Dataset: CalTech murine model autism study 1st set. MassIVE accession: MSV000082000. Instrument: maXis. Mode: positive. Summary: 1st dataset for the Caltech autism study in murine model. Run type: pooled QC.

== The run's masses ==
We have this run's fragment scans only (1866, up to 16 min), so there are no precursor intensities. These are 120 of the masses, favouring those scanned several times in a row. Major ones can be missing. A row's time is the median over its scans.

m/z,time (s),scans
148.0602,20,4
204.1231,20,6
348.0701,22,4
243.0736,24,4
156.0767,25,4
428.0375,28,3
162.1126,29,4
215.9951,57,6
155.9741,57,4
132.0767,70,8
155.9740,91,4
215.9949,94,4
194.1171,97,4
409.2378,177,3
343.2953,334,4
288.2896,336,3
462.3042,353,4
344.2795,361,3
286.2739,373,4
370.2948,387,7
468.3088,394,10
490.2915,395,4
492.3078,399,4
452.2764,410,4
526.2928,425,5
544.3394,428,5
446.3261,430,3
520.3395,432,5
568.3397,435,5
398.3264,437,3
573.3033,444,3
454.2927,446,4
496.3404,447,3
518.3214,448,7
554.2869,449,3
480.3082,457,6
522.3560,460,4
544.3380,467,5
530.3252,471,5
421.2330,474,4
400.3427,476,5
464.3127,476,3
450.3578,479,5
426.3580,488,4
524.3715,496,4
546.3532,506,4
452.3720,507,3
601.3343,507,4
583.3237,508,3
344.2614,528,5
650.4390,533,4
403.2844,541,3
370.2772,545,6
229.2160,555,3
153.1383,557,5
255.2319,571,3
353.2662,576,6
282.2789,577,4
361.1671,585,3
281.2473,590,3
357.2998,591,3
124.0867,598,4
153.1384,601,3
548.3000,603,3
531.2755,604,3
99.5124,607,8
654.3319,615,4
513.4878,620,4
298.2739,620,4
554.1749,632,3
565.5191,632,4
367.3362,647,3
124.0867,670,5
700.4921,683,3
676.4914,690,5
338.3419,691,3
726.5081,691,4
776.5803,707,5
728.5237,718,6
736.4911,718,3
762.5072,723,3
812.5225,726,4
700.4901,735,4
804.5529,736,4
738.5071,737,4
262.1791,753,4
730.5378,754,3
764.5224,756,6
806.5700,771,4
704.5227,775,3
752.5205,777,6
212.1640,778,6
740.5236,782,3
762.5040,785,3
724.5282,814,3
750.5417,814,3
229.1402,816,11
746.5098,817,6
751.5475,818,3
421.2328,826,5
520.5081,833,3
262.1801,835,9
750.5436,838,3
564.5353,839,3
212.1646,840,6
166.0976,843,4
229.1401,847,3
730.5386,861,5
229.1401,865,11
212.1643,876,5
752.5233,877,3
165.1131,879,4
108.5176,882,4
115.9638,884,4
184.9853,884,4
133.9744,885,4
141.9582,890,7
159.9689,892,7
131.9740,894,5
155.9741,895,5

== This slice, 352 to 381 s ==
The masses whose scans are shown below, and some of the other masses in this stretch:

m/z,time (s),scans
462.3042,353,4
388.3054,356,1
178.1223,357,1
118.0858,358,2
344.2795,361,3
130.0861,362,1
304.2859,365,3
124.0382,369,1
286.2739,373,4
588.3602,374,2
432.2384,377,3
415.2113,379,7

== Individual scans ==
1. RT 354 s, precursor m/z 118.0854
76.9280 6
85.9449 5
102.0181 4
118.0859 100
Tentative composition C5H12NO2+.

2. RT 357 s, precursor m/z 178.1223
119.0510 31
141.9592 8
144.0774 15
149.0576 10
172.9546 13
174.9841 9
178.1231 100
Ion formula C11H16NO+; adduct and structure open. This scan alone may not settle the call.

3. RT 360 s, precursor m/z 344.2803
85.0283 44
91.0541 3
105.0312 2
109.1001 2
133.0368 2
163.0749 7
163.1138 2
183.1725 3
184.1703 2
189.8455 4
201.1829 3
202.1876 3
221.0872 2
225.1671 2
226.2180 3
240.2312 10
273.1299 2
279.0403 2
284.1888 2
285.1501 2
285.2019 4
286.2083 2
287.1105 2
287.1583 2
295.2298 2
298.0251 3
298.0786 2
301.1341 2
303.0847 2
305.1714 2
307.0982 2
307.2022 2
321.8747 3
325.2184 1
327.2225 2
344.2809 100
Ion formula C19H38NO4+; adduct and structure open. Confidence 0.98. Likely class: Fatty Acyls.
Peak formulas, by exact mass:
m/z 85.0283 C4H5O2+
m/z 91.0541 C7H7+
m/z 109.1001 C8H13+
m/z 163.0749 C10H11O2+
m/z 184.1703 C11H22NO+
m/z 226.2180 C14H28NO+
m/z 240.2312 C15H30NO+
m/z 344.2809 C19H38NO4+ (precursor)

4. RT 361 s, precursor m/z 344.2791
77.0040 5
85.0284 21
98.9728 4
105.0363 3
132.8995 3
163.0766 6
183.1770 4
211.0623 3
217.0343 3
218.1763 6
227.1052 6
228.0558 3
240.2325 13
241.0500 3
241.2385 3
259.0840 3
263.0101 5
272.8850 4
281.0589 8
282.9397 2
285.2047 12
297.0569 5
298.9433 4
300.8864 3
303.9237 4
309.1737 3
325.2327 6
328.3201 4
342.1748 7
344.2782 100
Ion formula C19H38NO4+; adduct and structure open.

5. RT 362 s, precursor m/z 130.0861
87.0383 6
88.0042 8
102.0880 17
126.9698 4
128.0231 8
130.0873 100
Ion formula C6H12NO2+; adduct and structure open.

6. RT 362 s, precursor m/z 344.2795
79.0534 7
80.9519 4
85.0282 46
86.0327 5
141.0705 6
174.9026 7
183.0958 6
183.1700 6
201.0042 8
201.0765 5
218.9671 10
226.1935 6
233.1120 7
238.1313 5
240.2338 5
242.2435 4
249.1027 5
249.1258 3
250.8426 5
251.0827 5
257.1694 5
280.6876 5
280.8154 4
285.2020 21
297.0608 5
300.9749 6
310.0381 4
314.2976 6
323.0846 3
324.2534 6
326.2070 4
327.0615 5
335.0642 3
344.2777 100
Ion formula C19H38NO4+; adduct and structure open.

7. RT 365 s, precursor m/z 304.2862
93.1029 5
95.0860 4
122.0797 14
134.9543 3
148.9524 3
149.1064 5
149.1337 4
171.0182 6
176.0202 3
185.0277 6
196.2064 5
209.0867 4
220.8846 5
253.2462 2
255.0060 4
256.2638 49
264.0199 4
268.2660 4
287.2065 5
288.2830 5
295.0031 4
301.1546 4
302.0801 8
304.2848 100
Tentative composition C17H38NO3+. This scan alone may not settle the call. Confidence 0.80.
Peak formulas, by exact mass:
m/z 95.0860 C7H11+
m/z 256.2638 C16H34NO+ (CH4O2 lost)
m/z 304.2848 C17H38NO3+ (precursor)

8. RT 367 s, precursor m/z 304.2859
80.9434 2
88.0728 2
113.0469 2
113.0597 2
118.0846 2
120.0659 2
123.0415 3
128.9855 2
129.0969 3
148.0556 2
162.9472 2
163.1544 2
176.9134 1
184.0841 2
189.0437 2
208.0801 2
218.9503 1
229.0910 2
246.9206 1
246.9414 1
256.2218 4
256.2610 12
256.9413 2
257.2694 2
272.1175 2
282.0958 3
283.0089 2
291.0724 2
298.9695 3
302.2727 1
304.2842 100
Tentative composition C17H38NO3+. This scan alone may not settle the call.

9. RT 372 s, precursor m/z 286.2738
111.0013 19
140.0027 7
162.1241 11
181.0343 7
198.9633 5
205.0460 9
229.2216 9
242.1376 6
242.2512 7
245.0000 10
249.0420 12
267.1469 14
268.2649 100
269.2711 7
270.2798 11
Losses from the precursor: H2O to 268.2649. Tentative formulas, best first: C17H36NO2+, score 0.86. Top candidate: [M+H]+ of C17H35NO2. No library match.

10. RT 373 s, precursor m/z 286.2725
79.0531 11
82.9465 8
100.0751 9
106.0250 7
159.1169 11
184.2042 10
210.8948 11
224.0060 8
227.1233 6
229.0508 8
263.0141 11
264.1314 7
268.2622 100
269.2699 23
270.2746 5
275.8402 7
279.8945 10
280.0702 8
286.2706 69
Losses from the precursor: H2O to 268.2622. Tentative formulas, best first: C17H36NO2+, score 0.87. Top candidate: [M+H]+ of C17H35NO2. Assuming C17H36NO2+: assigned ions: 268.2622 C17H34NO+, 100.0751 C5H10NO+, 79.0531 C6H7+. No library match.

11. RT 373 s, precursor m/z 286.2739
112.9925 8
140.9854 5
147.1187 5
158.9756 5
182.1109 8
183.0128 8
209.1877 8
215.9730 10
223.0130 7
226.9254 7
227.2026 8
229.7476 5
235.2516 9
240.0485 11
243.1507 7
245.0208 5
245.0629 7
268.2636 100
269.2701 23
Losses from the precursor: H2O to 268.2636. Tentative formulas, best first: C17H36NO2+, score 0.42. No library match.

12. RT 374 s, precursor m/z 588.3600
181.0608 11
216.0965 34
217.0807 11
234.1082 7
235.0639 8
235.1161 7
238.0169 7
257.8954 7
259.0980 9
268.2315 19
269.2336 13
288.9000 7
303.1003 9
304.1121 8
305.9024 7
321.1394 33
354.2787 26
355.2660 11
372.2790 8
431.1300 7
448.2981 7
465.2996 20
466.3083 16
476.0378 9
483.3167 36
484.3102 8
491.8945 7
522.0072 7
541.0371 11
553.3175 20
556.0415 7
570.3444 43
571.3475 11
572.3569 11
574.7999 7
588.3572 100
Ion C27H50N5O9+, likely [M+H]+ of C27H49N5O9; structure open. This scan alone may not settle the call. Confidence 0.74.
Peak formulas, by exact mass:
m/z 181.0608 C8H9N2O3+
m/z 216.0965 C8H14N3O4+
m/z 217.0807 C8H13N2O5+
m/z 234.1082 C8H16N3O5+
m/z 235.0639 C15H9NO2+•
m/z 238.0169 C4H6N4O8+•
m/z 269.2336 C14H29N4O+
m/z 303.1003 C20H15O3+
m/z 354.2787 C24H36NO+
m/z 372.2790 C23H36N2O2+•
m/z 448.2981 C21H42N3O7+
m/z 483.3167 C24H43N4O6+
m/z 588.3572 C27H50N5O9+ (precursor)

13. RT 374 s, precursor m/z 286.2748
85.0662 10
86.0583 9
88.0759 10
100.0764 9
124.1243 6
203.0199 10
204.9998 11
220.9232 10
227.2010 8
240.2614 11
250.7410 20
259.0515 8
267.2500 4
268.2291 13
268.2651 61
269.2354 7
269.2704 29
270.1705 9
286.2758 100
Tentative composition C17H36NO2+. Confidence 0.80.
Peak formulas, by exact mass:
m/z 88.0759 C4H10NO+
m/z 100.0764 C5H10NO+
m/z 227.2010 C14H27O2+ (C3H9N lost)
m/z 268.2651 C17H34NO+ (H2O lost)
m/z 286.2758 C17H36NO2+ (precursor)

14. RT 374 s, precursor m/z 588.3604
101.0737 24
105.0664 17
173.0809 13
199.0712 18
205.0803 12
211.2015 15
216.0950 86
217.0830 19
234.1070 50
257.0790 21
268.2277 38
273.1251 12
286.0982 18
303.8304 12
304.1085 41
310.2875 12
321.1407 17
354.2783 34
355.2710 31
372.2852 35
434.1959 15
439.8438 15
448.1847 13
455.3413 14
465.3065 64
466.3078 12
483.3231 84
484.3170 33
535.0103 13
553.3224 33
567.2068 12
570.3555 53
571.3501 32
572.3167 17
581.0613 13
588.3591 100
Ion C27H50N5O9+, likely [M+H]+ of C27H49N5O9; structure open. Confidence 0.76.
Ranked candidates for C27H49N5O9 [M+H]+:
10% CCCCCCCCCCCCCC(=O)NCC(=O)NC(CO)C(=O)NC(CCC(N)=O)C(=O)NC(CO)C(=O)O (in silico)
90% not listed
Peak formulas, by exact mass:
m/z 105.0664 C3H9N2O2+
m/z 199.0712 C8H11N2O4+
m/z 217.0830 C8H13N2O5+
m/z 234.1070 C8H16N3O5+
m/z 268.2277 C16H30NO2+
m/z 354.2783 C24H36NO+
m/z 355.2710 C18H35N4O3+
m/z 372.2852 C19H38N3O4+
m/z 484.3170 C25H44N2O7+•
m/z 553.3224 C27H45N4O8+ (H2O + NH3 lost)
m/z 588.3591 C27H50N5O9+ (precursor)

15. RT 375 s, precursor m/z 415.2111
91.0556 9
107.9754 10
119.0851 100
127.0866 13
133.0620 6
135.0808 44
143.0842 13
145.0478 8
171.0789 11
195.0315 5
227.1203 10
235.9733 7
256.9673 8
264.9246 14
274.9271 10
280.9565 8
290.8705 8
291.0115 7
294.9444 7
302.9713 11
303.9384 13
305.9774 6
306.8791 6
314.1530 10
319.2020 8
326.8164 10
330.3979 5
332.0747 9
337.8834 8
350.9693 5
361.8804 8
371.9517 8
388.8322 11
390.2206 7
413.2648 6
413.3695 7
Tentative composition C24H31O6+. Confidence 0.61.
Ranked candidates:
21% Dimethyldibenzylidene sorbitol, Cc1ccc(C2OC3COC(c4ccc(C)c(C)c4)OC3C(C(O)CO)O2)cc1C as [M+H]+
16% CCc1ccc(C2OC3COC(c4ccc(CC)cc4)OC3C(C(O)CO)O2)cc1 as [M+H]+
6% Schizandrin, COc1cc2c(c(OC)c1OC)-c1c(cc(OC)c(OC)c1OC)CC(C)(O)C(C)C2 as [M+H-H2O]+
57% not listed
Peak formulas, by exact mass:
m/z 119.0851 C9H11+
m/z 135.0808 C9H11O+

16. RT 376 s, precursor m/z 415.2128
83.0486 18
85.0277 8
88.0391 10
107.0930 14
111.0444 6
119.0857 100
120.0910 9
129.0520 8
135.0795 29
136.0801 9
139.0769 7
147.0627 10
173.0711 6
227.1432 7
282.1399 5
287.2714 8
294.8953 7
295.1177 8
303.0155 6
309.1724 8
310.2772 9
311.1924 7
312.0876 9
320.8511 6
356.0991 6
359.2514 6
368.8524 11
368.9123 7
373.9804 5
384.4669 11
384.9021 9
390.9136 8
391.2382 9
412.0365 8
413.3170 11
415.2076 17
Tentative composition C24H31O6+. Confidence 0.51.
Ranked candidates for C24H30O6 [M+H]+:
7% Dimethyldibenzylidene sorbitol, Cc1ccc(C2OC3COC(c4ccc(C)c(C)c4)OC3C(C(O)CO)O2)cc1C
3% CCc1ccc(C2OC3COC(c4ccc(CC)cc4)OC3C(C(O)CO)O2)cc1
90% not listed
Peak formulas, by exact mass:
m/z 83.0486 C5H7O+
m/z 85.0277 C4H5O2+
m/z 111.0444 C6H7O2+
m/z 119.0857 C9H11+
m/z 135.0795 C9H11O+
m/z 227.1432 C16H19O+
m/z 295.1177 C15H19O6+
m/z 415.2076 C24H31O6+ (precursor)

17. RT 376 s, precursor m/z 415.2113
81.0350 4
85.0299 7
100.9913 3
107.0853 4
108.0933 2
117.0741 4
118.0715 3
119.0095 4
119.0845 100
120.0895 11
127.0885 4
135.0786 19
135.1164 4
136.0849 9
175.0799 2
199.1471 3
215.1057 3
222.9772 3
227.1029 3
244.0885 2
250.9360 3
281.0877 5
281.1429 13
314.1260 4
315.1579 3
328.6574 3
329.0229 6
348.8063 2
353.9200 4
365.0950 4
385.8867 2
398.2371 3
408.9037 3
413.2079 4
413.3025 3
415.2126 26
Ion C24H31O6+, likely [M+H]+ of C24H30O6; structure open. Confidence 0.82.
Peak formulas, by exact mass:
m/z 119.0845 C9H11+
m/z 415.2126 C24H31O6+ (precursor)

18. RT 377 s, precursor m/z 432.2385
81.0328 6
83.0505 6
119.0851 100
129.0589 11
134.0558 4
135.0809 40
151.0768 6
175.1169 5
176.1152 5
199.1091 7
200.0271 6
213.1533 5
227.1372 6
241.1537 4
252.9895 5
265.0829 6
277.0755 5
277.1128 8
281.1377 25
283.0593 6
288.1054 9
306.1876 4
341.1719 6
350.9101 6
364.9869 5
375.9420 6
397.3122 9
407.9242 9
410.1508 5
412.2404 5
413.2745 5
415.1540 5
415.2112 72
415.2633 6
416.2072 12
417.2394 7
Elutes with scan 17, and the two masses fit one molecule, C24H30O6, as [M+H]+ there and [M+NH4]+ here. That would make the ion C24H34NO6+.
Peak formulas, by exact mass:
m/z 81.0328 C5H5O+
m/z 119.0851 C9H11+
m/z 135.0809 C9H11O+
m/z 281.1377 C15H21O5+
m/z 415.2112 C24H31O6+ (NH3 lost)
m/z 416.2072 C23H30NO6+ (CH4 lost)

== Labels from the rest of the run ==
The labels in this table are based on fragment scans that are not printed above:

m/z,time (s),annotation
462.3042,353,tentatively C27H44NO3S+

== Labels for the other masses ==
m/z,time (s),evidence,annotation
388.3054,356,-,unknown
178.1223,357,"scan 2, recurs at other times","probably C11H16NO+ (perhaps background, or a peak's tail)"
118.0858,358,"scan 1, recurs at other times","tentatively C5H12NO2+ (perhaps background, or a peak's tail)"
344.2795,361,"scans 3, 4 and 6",C19H38NO4+
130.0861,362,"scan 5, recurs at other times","probably C6H12NO2+ (perhaps background, or a peak's tail)"
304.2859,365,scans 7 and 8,tentatively C17H38NO3+
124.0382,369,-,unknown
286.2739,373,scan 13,tentatively C17H36NO2+
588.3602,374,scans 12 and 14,probably C27H49N5O9 [M+H]+
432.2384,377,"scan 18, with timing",probably [M+NH4]+ of the molecule that gives 415.2113 (C24H30O6)
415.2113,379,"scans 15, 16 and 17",probably C24H30O6 [M+H]+

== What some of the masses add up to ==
- At 379 s, 2 masses probably come from one molecule, C24H30O6: 415.2113 [M+H]+ and 432.2384 [M+NH4]+.